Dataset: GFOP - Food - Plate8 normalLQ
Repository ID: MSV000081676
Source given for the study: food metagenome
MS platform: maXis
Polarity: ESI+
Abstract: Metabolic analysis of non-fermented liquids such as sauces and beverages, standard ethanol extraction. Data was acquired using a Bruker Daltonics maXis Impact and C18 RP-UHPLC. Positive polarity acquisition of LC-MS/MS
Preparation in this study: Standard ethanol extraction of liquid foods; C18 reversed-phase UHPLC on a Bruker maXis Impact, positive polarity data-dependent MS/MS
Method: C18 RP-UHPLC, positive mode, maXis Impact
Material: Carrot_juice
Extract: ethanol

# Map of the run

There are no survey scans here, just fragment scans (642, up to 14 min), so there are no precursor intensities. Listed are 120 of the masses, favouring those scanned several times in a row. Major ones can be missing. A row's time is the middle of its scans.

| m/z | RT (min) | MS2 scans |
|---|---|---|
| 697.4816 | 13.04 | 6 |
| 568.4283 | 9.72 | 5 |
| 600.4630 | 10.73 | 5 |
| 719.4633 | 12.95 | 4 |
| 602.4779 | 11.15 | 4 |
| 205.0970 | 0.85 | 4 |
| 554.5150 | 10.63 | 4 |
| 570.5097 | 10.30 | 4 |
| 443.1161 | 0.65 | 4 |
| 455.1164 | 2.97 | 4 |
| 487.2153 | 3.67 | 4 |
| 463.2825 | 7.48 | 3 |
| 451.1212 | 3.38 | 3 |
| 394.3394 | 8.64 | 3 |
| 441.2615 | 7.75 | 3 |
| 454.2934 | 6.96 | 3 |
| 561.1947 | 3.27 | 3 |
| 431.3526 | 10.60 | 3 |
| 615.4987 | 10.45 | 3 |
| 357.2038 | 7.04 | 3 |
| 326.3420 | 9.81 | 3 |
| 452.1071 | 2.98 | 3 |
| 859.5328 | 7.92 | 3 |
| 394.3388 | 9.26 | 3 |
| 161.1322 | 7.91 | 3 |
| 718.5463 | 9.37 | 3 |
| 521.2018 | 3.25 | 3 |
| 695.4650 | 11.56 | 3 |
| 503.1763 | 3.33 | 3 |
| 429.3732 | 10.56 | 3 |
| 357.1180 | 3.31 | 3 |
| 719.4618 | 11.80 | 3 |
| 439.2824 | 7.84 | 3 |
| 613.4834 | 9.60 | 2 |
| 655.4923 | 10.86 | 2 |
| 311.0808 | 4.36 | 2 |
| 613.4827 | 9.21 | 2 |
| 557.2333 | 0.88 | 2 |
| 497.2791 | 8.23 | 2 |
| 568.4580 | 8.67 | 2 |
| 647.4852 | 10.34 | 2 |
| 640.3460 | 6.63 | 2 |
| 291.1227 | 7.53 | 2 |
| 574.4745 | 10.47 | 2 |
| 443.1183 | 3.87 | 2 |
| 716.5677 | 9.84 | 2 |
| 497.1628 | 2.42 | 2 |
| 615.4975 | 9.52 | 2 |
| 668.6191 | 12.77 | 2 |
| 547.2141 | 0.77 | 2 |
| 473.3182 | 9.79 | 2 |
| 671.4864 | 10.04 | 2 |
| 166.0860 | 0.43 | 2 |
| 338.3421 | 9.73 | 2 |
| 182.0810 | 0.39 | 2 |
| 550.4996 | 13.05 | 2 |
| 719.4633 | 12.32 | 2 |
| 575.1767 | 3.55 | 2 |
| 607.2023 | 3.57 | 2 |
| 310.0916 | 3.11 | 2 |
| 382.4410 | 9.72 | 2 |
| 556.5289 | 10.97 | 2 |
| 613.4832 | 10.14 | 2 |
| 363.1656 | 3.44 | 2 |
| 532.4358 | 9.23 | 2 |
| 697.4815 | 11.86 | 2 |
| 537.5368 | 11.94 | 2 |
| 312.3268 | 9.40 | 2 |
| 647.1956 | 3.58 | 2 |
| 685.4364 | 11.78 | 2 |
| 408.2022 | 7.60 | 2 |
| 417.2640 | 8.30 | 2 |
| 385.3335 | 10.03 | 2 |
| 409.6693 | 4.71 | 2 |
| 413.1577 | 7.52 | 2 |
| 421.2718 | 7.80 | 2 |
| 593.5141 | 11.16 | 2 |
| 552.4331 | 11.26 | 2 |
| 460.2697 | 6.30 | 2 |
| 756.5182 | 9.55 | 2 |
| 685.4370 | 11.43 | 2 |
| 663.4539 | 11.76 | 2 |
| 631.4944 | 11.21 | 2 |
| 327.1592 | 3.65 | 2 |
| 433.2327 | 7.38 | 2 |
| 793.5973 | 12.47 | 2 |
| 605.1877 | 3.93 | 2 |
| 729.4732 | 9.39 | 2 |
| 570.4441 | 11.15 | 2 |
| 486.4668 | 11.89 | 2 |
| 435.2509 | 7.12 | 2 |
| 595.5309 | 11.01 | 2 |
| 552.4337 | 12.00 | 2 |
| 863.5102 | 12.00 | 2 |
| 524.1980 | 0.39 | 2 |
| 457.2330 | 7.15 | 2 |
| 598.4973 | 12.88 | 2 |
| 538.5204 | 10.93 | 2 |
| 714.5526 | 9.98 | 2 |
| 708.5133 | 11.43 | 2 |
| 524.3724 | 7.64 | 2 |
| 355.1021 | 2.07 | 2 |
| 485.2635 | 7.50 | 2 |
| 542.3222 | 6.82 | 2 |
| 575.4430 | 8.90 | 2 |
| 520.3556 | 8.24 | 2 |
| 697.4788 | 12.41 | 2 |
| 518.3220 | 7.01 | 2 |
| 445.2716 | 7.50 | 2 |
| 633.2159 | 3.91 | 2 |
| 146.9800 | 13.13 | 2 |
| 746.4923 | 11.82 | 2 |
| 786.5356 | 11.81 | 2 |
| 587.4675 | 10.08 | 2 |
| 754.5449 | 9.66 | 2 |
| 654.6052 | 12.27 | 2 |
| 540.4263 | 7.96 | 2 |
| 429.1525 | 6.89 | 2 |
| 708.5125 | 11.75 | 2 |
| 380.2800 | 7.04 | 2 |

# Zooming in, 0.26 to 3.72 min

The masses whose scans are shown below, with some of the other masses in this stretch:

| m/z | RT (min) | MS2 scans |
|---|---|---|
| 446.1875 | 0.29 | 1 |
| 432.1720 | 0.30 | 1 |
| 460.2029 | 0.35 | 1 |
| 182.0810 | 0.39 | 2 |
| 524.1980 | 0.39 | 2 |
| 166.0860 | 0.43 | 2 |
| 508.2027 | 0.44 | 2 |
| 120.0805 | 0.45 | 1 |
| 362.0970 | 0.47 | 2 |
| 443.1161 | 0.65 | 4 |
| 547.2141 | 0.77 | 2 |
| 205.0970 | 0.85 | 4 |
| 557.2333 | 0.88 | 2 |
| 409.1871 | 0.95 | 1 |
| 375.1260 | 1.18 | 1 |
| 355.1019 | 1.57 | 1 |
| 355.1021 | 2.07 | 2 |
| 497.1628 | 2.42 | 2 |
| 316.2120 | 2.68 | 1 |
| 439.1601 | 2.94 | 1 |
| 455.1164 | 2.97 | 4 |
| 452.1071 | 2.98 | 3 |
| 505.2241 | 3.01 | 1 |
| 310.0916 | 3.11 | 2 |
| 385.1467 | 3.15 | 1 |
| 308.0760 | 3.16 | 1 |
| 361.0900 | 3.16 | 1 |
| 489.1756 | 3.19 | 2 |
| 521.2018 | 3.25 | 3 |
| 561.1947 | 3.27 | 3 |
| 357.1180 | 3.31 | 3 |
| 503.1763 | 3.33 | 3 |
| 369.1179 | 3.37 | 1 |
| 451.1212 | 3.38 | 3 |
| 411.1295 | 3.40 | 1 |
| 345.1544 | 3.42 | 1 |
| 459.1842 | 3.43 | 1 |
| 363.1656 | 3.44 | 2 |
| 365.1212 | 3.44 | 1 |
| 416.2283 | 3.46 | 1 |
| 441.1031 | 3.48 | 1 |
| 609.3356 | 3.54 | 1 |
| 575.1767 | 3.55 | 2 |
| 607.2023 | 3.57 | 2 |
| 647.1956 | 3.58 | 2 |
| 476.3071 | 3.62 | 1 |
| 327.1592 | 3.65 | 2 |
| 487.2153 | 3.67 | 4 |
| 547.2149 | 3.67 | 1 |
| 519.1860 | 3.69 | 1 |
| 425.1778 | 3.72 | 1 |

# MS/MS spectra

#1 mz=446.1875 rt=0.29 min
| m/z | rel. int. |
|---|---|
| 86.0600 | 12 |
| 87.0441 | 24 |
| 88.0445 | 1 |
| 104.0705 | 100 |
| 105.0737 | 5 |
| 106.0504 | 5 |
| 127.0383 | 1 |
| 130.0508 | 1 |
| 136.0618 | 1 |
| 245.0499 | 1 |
Low-mass fragments fit 106.0504 C3H8NO3+, 104.0705 C4H10NO2+, 87.0441 C4H7O2+, 86.0600 C4H8NO+. Candidate ion formulas, none certain: C16H32NO13+ 0.70. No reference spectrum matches.

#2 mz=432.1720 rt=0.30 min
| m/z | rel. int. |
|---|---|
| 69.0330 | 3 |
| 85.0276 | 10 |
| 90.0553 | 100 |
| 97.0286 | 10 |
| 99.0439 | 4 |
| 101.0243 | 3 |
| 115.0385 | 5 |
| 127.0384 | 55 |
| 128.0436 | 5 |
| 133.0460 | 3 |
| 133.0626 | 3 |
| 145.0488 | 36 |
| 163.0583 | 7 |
Low-mass fragments fit 97.0286 C5H5O2+, 90.0553 C3H8NO2+, 85.0276 C4H5O2+. No formula scored well. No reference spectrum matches.

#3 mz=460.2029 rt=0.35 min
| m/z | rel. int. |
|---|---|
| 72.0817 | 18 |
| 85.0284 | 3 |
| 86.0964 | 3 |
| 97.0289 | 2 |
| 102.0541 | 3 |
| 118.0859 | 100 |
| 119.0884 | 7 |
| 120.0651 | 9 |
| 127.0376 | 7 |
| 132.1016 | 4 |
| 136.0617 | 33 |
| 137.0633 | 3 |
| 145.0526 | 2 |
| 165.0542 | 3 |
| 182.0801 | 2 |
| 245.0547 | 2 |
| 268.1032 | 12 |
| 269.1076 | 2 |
Low-mass fragments fit 136.0617 C5H6N5+, 120.0651 C4H10NO3+, 118.0859 C5H12NO2+. No formula scored well. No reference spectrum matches.

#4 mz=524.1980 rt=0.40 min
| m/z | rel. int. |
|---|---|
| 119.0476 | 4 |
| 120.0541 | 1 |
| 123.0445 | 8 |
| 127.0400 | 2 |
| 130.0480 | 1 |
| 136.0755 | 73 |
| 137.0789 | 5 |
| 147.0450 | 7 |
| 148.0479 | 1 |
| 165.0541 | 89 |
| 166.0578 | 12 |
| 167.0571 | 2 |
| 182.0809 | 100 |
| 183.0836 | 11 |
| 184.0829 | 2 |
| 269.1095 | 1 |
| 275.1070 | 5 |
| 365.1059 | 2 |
Low-mass fragments fit 136.0755 C8H10NO+, 123.0445 C7H7O2+. No formula scored well. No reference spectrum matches.

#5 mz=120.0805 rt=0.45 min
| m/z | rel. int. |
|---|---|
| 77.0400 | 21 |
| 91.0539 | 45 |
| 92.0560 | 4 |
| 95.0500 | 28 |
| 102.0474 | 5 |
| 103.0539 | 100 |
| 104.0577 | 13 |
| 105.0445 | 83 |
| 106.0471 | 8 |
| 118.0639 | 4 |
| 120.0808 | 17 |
The ion is C8H10N+. Possibly formed in the source.

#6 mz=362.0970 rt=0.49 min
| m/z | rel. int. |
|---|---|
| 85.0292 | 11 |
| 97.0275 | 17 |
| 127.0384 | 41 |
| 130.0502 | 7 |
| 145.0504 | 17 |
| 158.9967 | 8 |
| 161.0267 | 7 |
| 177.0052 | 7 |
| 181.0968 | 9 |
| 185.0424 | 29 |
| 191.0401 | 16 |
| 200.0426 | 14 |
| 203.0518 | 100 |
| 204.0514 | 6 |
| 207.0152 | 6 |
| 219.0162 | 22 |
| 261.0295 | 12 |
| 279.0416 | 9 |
Precursor loses C6H10O5 to 200.0426. Low-mass fragments fit 145.0504 C7H5N4+, 130.0502 C5H8NO3+. No formula scored well. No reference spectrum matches.

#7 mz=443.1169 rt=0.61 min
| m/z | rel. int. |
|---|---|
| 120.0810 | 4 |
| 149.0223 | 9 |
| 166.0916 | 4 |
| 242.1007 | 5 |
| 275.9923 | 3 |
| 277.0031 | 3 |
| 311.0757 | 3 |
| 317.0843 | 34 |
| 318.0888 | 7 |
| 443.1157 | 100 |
Low-mass fragments fit 120.0810 C8H10N+. No formula scored well. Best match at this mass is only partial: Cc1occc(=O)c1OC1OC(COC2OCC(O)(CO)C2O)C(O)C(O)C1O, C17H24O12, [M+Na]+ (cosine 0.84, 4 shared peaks).

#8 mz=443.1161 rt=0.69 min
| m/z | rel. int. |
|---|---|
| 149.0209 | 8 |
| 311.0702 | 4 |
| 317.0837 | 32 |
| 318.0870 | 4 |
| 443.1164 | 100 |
Likely Cc1occc(=O)c1OC1OC(COC2OCC(O)(CO)C2O)C(O)C(O)C1O or a close isomer (C17H24O12, [M+Na]+). Confidence 0.81.
Possible structures for C17H24O12 [M+Na]+ (probability):
Cc1occc(=O)c1OC1OC(COC2OCC(O)(CO)C2O)C(O)C(O)C1O: 13%
Cc1occc(=O)c1OC1OC(COC2OCC(O)C(O)C2O)C(O)C(O)C1O: 12%
none of these: 75%
Annotated peaks:
443.1164: C17H24NaO12+ (precursor)
317.0837: C11H18NaO9+
149.0209: C6H6NaO3+

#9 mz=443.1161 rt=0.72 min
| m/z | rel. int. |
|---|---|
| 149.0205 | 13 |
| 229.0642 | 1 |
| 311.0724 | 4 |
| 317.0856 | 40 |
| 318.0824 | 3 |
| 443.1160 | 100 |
Likely Cc1occc(=O)c1OC1OC(COC2OCC(O)(CO)C2O)C(O)C(O)C1O or a close isomer (C17H24O12, [M+Na]+). Confidence 0.81.
Possible structures for C17H24O12 [M+Na]+ (probability):
Cc1occc(=O)c1OC1OC(COC2OCC(O)(CO)C2O)C(O)C(O)C1O: 13%
Cc1occc(=O)c1OC1OC(COC2OCC(O)C(O)C2O)C(O)C(O)C1O: 12%
none of these: 75%
Annotated peaks:
443.1160: C17H24NaO12+ (precursor)
317.0856: C13H17O9+
311.0724: C12H16NaO8+
149.0205: C6H6NaO3+

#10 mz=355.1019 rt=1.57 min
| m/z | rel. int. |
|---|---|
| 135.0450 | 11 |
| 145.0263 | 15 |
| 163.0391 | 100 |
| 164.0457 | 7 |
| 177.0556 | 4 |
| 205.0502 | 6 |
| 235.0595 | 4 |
[M+H]+ of C16H18O9, probably Chlorogenic Acid, O=C(C=Cc1ccc(O)c(O)c1)OC1CC(O)(C(=O)O)CC(O)C1O. Confidence 0.86. Likely class: Cinnamic acids and derivatives.
Possible structures for C16H18O9 [M+H]+ (probability):
Chlorogenic Acid, O=C(C=Cc1ccc(O)c(O)c1)OC1CC(O)(C(=O)O)CC(O)C1O: 86%
Cryptochlorogenic acid, O=C(C=Cc1ccc(O)c(O)c1)OC1C(O)CC(O)(C(=O)O)CC1O: 4%
none of these: 10%
Annotated peaks:
163.0391: C9H7O3+ caffeoyl acylium

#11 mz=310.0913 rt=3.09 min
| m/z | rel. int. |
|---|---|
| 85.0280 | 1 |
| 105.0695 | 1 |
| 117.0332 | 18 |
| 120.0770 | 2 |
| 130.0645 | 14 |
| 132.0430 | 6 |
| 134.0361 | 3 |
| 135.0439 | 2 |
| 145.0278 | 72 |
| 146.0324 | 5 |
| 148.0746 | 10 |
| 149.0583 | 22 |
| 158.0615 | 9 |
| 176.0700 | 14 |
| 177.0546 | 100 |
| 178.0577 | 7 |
[M+H]+ of C14H15NO7; best candidate, uncertain: Feruloylaspartic acid, COc1cc(C=CC(=O)NC(CC(=O)O)C(=O)O)ccc1O. Confidence 0.66.
Possible structures for C14H15NO7 [M+H]+ (probability):
Feruloylaspartic acid, COc1cc(C=CC(=O)NC(CC(=O)O)C(=O)O)ccc1O: 66%
COc1cc(C=CC(=O)OCC=CCO[N+](=O)[O-])ccc1O: 7%
none of these: 27%
Annotated peaks:
177.0546: C10H9O3+
176.0700: C10H10NO2+
148.0746: C9H10NO+
145.0278: C9H5O2+
130.0645: C9H8N+
117.0332: C8H5O+

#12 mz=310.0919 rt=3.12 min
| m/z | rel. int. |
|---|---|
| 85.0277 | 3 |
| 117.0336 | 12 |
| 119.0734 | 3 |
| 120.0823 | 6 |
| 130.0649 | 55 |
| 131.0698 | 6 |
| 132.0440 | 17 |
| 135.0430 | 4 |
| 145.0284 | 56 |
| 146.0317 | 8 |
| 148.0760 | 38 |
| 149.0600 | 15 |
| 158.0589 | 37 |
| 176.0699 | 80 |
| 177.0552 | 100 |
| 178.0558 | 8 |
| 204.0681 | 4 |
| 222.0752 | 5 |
Likely formula C14H15NO7 ([M+H]+, ion C14H16NO7+). Confidence 0.83.
Possible structures for C14H15NO7 [M+H]+ (probability):
Feruloylaspartic acid, COc1cc(C=CC(=O)NC(CC(=O)O)C(=O)O)ccc1O: 41%
COc1cc(C=CC(=O)OCC=CCO[N+](=O)[O-])ccc1O: 5%
none of these: 54%
Annotated peaks:
222.0752: C11H12NO4+ (loss of C3H4O3)
177.0552: C10H9O3+
176.0699: C10H10NO2+
158.0589: C10H8NO+
149.0600: C9H9O2+
148.0760: C9H10NO+
145.0284: C9H5O2+
135.0430: C8H7O2+
132.0440: C8H6NO+
130.0649: C9H8N+
117.0336: C8H5O+

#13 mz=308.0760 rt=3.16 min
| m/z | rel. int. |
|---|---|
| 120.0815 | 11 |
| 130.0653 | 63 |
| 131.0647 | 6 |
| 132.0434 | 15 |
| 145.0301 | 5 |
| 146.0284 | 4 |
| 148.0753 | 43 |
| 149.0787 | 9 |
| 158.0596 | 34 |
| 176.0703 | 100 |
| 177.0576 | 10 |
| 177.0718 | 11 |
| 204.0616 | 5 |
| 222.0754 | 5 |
Likely formula C14H13NO7 ([M+H]+, ion C14H14NO7+). Confidence 0.88.
Annotated peaks:
222.0754: C11H12NO4+ (loss of C3H2O3)
176.0703: C10H10NO2+
158.0596: C10H8NO+
148.0753: C9H10NO+
132.0434: C8H6NO+
130.0653: C9H8N+
120.0815: C8H10N+

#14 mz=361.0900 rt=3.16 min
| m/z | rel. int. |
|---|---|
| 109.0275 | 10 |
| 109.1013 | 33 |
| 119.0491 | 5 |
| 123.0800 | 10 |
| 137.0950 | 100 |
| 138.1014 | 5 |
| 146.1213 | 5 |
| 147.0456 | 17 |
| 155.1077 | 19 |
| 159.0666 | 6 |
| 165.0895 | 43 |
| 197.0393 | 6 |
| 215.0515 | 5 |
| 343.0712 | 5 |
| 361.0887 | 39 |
Low-mass fragments fit 123.0800 C8H11O+, 109.1013 C8H13+. No formula scored well. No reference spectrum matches.

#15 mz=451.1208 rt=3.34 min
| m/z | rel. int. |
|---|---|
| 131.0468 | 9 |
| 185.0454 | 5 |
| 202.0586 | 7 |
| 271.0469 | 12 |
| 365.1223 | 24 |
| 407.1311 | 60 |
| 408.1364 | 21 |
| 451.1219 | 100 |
Likely formula C19H24O11 ([M+Na]+, ion C19H24NaO11+). Confidence 0.90.
Possible structures for C19H24O11 [M+Na]+ (probability):
COc1cc(C=CCO)ccc1OC1OC(COC(=O)CC(=O)O)C(O)C(O)C1O (in silico): 19%
none of these: 81%
Annotated peaks:
451.1219: C19H24NaO11+ (precursor)
407.1311: C18H24NaO9+ (loss of CO2)
365.1223: C18H21O8+ (loss of CH3NaO3)
131.0468: C7H8NaO+

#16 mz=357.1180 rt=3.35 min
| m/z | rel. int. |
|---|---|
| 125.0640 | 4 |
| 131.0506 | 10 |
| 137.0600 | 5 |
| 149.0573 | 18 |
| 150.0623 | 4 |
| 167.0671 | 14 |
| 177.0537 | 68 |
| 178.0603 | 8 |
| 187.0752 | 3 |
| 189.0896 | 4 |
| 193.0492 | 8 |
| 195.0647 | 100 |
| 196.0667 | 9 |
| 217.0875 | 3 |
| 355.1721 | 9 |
Likely formula C16H20O9 ([M+H]+, ion C16H21O9+). Confidence 0.92. Likely class: Cinnamic acids and derivatives. A better scan would help confirm this.
Possible structures for C16H20O9 [M+H]+ (probability):
Feruloyl Hexoside, COc1cc(C=CC(=O)OC2OC(CO)C(O)C(O)C2O)ccc1O: 18%
HY-N2723, COc1cc(C=CC(=O)OCC2OC(O)C(O)C(O)C2O)ccc1O: 7%
none of these: 75%
Annotated peaks:
195.0647: C10H11O4+
193.0492: C10H9O4+
177.0537: C10H9O3+
137.0600: C8H9O2+

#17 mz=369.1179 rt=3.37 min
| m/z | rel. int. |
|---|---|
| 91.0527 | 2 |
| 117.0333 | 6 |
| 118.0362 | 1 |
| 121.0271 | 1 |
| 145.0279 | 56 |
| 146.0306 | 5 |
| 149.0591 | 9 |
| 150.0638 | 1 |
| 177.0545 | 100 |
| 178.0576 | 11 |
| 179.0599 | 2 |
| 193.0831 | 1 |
[M+H]+ of C17H20O9; best candidate, uncertain: 3-O-Feruloylquinic acid, COc1cc(C=CC(=O)OC2CC(O)(C(=O)O)CC(O)C2O)ccc1O. Confidence 0.68. Likely class: Organooxygen compounds.
Possible structures for C17H20O9 [M+H]+ (probability):
3-O-Feruloylquinic acid, COc1cc(C=CC(=O)OC2CC(O)(C(=O)O)CC(O)C2O)ccc1O: 68%
COc1ccc(C=CC(=O)OC2CC(O)(C(=O)O)CC(O)C2O)cc1O: 8%
4-Feruloylquinic acid, COc1cc(C=CC(=O)OC2C(O)CC(O)(C(=O)O)CC2O)ccc1O: 4%
none of these: 20%
Annotated peaks:
177.0545: C10H9O3+
149.0591: C9H9O2+
145.0279: C9H5O2+
117.0333: C8H5O+

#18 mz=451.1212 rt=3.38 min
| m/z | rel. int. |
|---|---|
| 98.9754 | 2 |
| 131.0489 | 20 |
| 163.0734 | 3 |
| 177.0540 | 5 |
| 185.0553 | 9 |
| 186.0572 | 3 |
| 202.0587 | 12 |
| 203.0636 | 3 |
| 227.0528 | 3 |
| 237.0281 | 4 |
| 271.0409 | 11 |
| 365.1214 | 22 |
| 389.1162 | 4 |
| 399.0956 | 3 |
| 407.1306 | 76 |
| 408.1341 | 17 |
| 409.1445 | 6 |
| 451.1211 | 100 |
Likely formula C19H24O11 ([M+Na]+, ion C19H24NaO11+). Confidence 0.89.
Possible structures for C19H24O11 [M+Na]+ (probability):
COc1cc(C=CCO)ccc1OC1OC(COC(=O)CC(=O)O)C(O)C(O)C1O (in silico): 19%
none of these: 81%
Annotated peaks:
451.1211: C19H24NaO11+ (precursor)
407.1306: C18H24NaO9+ (loss of CO2)
271.0409: C9H12NaO8+
227.0528: C8H12NaO6+
202.0587: C10H11NaO3+•
177.0540: C10H9O3+
163.0734: C8H12NaO2+
131.0489: C9H7O+

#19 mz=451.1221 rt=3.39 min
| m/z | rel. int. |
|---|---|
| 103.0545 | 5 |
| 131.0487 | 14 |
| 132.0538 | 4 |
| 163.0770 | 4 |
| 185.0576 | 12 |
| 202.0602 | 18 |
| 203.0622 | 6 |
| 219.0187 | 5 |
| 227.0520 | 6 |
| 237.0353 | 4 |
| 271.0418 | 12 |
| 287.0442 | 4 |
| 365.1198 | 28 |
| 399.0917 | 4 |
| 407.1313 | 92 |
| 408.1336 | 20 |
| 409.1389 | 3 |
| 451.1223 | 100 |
Likely formula C19H24O11 ([M+Na]+, ion C19H24NaO11+). Confidence 0.90.
Possible structures for C19H24O11 [M+Na]+ (probability):
COc1cc(C=CCO)ccc1OC1OC(COC(=O)CC(=O)O)C(O)C(O)C1O (in silico): 19%
none of these: 81%
Annotated peaks:
451.1223: C19H24NaO11+ (precursor)
407.1313: C18H24NaO9+ (loss of CO2)
399.0917: C17H19O11+ (loss of C2H5Na)
365.1198: C16H22NaO8+ (loss of C3H2O3)
271.0418: C9H12NaO8+
227.0520: C8H12NaO6+
202.0602: C10H11NaO3+•
185.0576: C10H10NaO2+
131.0487: C9H7O+
103.0545: C8H7+

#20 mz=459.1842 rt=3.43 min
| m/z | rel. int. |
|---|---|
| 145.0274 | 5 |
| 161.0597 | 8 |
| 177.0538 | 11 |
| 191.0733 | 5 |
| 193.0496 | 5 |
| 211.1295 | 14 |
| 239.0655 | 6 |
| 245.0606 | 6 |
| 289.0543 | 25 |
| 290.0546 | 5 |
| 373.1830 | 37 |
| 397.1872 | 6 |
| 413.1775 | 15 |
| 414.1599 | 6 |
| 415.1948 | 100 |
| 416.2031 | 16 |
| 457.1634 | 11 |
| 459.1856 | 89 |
Precursor loses CO2 to 415.1948, CH2O2 to 413.1775, C3H2O3 to 373.1830. No formula scored well. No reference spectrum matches.

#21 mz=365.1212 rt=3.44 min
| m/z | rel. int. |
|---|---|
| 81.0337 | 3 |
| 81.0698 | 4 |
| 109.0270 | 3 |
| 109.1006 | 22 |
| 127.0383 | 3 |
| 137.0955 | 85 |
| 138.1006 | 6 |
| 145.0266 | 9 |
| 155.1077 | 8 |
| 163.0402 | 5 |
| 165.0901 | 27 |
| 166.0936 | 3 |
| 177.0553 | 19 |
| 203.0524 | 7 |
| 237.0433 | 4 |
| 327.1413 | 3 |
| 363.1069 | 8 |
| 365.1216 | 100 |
Ion formula probably C16H22NaO8+. Another ion of the same compound would help confirm this. Confidence 0.70.
Annotated peaks:
365.1216: C16H22NaO8+ (precursor)
203.0524: C6H12NaO6+
165.0901: C10H13O2+
145.0266: C7H6NaO2+
137.0955: C9H13O+
109.1006: C8H13+
81.0698: C6H9+

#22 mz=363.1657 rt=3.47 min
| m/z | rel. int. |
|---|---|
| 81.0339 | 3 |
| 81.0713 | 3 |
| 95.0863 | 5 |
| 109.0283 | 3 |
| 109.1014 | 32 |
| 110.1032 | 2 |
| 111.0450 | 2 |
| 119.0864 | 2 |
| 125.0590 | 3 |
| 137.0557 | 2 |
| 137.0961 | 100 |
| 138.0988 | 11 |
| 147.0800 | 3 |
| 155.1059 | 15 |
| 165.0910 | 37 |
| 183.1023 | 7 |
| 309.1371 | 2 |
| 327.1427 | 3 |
The ion is C16H27O9+. Confidence 0.98.
Annotated peaks:
165.0910: C10H13O2+
155.1059: C9H15O2+
137.0961: C9H13O+
109.1014: C8H13+
95.0863: C7H11+

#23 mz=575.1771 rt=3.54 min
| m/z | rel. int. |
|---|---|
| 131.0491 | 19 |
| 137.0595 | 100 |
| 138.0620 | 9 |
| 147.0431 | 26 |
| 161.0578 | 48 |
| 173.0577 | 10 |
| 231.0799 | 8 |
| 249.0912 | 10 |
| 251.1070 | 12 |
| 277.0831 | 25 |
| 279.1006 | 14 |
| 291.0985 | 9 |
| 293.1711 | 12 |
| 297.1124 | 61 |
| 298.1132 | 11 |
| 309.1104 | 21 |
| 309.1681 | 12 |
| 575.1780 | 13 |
The ion is C28H31O13+. Confidence 0.95.
Annotated peaks:
575.1780: C28H31O13+ (precursor)
309.1681: C17H25O5+
309.1104: C19H17O4+
297.1124: C18H17O4+
279.1006: C18H15O3+
251.1070: C17H15O2+
249.0912: C17H13O2+
231.0799: C17H11O+
147.0431: C9H7O2+
137.0595: C8H9O2+
131.0491: C9H7O+

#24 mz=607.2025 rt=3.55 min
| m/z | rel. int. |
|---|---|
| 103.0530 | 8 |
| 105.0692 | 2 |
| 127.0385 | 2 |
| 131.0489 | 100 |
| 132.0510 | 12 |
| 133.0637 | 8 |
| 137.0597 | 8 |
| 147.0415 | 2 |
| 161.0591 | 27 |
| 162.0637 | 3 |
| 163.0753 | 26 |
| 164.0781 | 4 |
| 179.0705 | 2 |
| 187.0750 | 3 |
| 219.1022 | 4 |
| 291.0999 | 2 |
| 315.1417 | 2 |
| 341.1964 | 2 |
The ion is C29H35O14+. Confidence 1.00.
Annotated peaks:
163.0753: C10H11O2+
161.0591: C10H9O2+
137.0597: C8H9O2+
133.0637: C9H9O+
131.0489: C9H7O+

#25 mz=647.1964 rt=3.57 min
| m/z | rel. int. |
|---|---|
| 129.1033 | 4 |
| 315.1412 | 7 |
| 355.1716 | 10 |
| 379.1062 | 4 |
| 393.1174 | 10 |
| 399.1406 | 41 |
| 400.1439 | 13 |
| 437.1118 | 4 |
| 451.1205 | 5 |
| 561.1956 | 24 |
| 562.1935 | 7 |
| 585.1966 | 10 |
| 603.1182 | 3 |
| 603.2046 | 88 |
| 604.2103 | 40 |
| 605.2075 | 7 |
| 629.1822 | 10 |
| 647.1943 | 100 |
Likely formula C29H36O15 ([M+Na]+, ion C29H36NaO15+). Confidence 0.97.
Possible structures for C29H36O15 [M+Na]+ (probability):
COc1cc(C=CCO)ccc1OC(CO)C(O)c1ccc(OC2OC(COC(=O)CC(=O)O)C(O)C(O)C2O)c(OC)c1 (in silico): 14%
none of these: 86%
Annotated peaks:
647.1943: C29H36NaO15+ (precursor)
629.1822: C29H34NaO14+ (loss of H2O)
603.2046: C28H36NaO13+ (loss of CO2)
451.1205: C19H24NaO11+
399.1406: C20H24NaO7+
393.1174: C19H21O9+
379.1062: C11H23O14+
355.1716: C16H28NaO7+
315.1412: C13H24NaO7+

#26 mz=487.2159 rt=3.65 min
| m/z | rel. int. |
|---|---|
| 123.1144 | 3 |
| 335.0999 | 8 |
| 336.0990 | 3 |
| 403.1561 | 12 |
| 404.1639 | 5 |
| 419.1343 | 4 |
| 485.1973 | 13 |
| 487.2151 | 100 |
The ion is C21H36NaO11+. A better scan would help confirm this.

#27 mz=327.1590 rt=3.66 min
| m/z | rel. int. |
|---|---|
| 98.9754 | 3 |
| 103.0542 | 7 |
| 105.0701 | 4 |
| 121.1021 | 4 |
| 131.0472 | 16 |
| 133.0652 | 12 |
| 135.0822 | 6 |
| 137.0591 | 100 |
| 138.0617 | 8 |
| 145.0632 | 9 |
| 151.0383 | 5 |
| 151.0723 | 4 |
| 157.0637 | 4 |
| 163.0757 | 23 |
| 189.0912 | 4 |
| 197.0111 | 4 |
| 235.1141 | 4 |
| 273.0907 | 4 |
Low-mass fragments fit 103.0542 C8H7+. No formula scored well. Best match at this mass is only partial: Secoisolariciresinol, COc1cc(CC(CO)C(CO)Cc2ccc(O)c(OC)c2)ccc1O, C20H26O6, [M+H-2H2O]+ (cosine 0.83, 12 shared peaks).

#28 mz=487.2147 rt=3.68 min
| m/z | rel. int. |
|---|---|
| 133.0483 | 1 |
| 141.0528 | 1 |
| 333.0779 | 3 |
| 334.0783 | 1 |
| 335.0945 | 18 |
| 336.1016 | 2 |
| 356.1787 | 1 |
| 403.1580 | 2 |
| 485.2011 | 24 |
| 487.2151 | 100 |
Likely formula C21H36O11 ([M+Na]+, ion C21H36NaO11+).

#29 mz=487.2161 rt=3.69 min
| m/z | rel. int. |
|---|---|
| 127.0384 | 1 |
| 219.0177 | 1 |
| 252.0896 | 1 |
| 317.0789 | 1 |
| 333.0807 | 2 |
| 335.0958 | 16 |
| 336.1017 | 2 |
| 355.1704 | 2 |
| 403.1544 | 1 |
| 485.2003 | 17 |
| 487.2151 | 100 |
Likely formula C21H36O11 ([M+Na]+, ion C21H36NaO11+). Confidence 0.93.
Annotated peaks:
487.2151: C21H36NaO11+ (precursor)
355.1704: C16H28NaO7+
333.0807: C13H17O10+
127.0384: C6H7O3+

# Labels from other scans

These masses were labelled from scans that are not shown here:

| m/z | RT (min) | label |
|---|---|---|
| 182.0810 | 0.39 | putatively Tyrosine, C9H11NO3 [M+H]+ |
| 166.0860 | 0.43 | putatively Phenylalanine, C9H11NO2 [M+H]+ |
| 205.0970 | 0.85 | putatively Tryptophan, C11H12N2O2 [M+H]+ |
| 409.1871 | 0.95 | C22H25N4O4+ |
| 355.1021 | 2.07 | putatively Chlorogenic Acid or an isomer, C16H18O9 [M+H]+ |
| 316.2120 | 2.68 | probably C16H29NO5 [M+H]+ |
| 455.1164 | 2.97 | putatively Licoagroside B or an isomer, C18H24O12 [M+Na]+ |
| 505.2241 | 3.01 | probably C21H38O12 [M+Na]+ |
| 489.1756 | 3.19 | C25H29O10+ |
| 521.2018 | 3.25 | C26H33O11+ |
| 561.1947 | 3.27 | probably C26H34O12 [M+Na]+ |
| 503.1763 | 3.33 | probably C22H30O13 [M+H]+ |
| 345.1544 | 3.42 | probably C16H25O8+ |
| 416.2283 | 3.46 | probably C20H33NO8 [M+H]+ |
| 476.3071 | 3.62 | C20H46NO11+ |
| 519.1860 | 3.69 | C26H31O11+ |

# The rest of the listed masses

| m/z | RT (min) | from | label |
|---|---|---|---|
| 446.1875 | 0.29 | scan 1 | no label |
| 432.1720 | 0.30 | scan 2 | no label |
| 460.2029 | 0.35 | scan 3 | no label |
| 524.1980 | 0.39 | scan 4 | no label |
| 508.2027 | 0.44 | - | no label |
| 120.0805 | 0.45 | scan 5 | probably C8H10N+ |
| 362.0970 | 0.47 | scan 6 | no label |
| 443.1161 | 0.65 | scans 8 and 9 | likely Cc1occc(=O)c1OC1OC(COC2OCC(O)(CO)C2O)C(O)C(O)C1O or an isomer, C17H24O12 [M+Na]+ |
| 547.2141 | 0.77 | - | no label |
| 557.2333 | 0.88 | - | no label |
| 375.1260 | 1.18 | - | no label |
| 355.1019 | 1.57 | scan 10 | likely Chlorogenic Acid, C16H18O9 [M+H]+ |
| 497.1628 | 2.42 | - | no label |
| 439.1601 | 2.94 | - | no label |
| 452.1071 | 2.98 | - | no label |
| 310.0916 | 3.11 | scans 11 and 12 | tentatively Feruloylaspartic acid, C14H15NO7 [M+H]+ |
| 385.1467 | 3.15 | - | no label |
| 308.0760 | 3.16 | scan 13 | probably C14H13NO7 [M+H]+ |
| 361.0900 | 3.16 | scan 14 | no label |
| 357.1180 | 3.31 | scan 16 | probably C16H20O9 [M+H]+ |
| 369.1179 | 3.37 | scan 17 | tentatively 3-O-Feruloylquinic acid, C17H20O9 [M+H]+ |
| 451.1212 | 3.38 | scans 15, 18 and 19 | probably C19H24O11 [M+Na]+ |
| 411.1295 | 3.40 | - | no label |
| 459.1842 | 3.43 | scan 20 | no label |
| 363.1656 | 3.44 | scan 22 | C16H27O9+ |
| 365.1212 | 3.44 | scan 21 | tentatively C16H22NaO8+ |
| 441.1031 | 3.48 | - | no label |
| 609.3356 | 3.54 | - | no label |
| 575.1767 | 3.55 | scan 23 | C28H31O13+ |
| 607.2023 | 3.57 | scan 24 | C29H35O14+ |
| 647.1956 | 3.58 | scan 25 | probably C29H36O15 [M+Na]+ |
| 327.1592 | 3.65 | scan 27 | no label |
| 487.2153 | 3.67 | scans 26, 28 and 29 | probably C21H36O11 [M+Na]+ |
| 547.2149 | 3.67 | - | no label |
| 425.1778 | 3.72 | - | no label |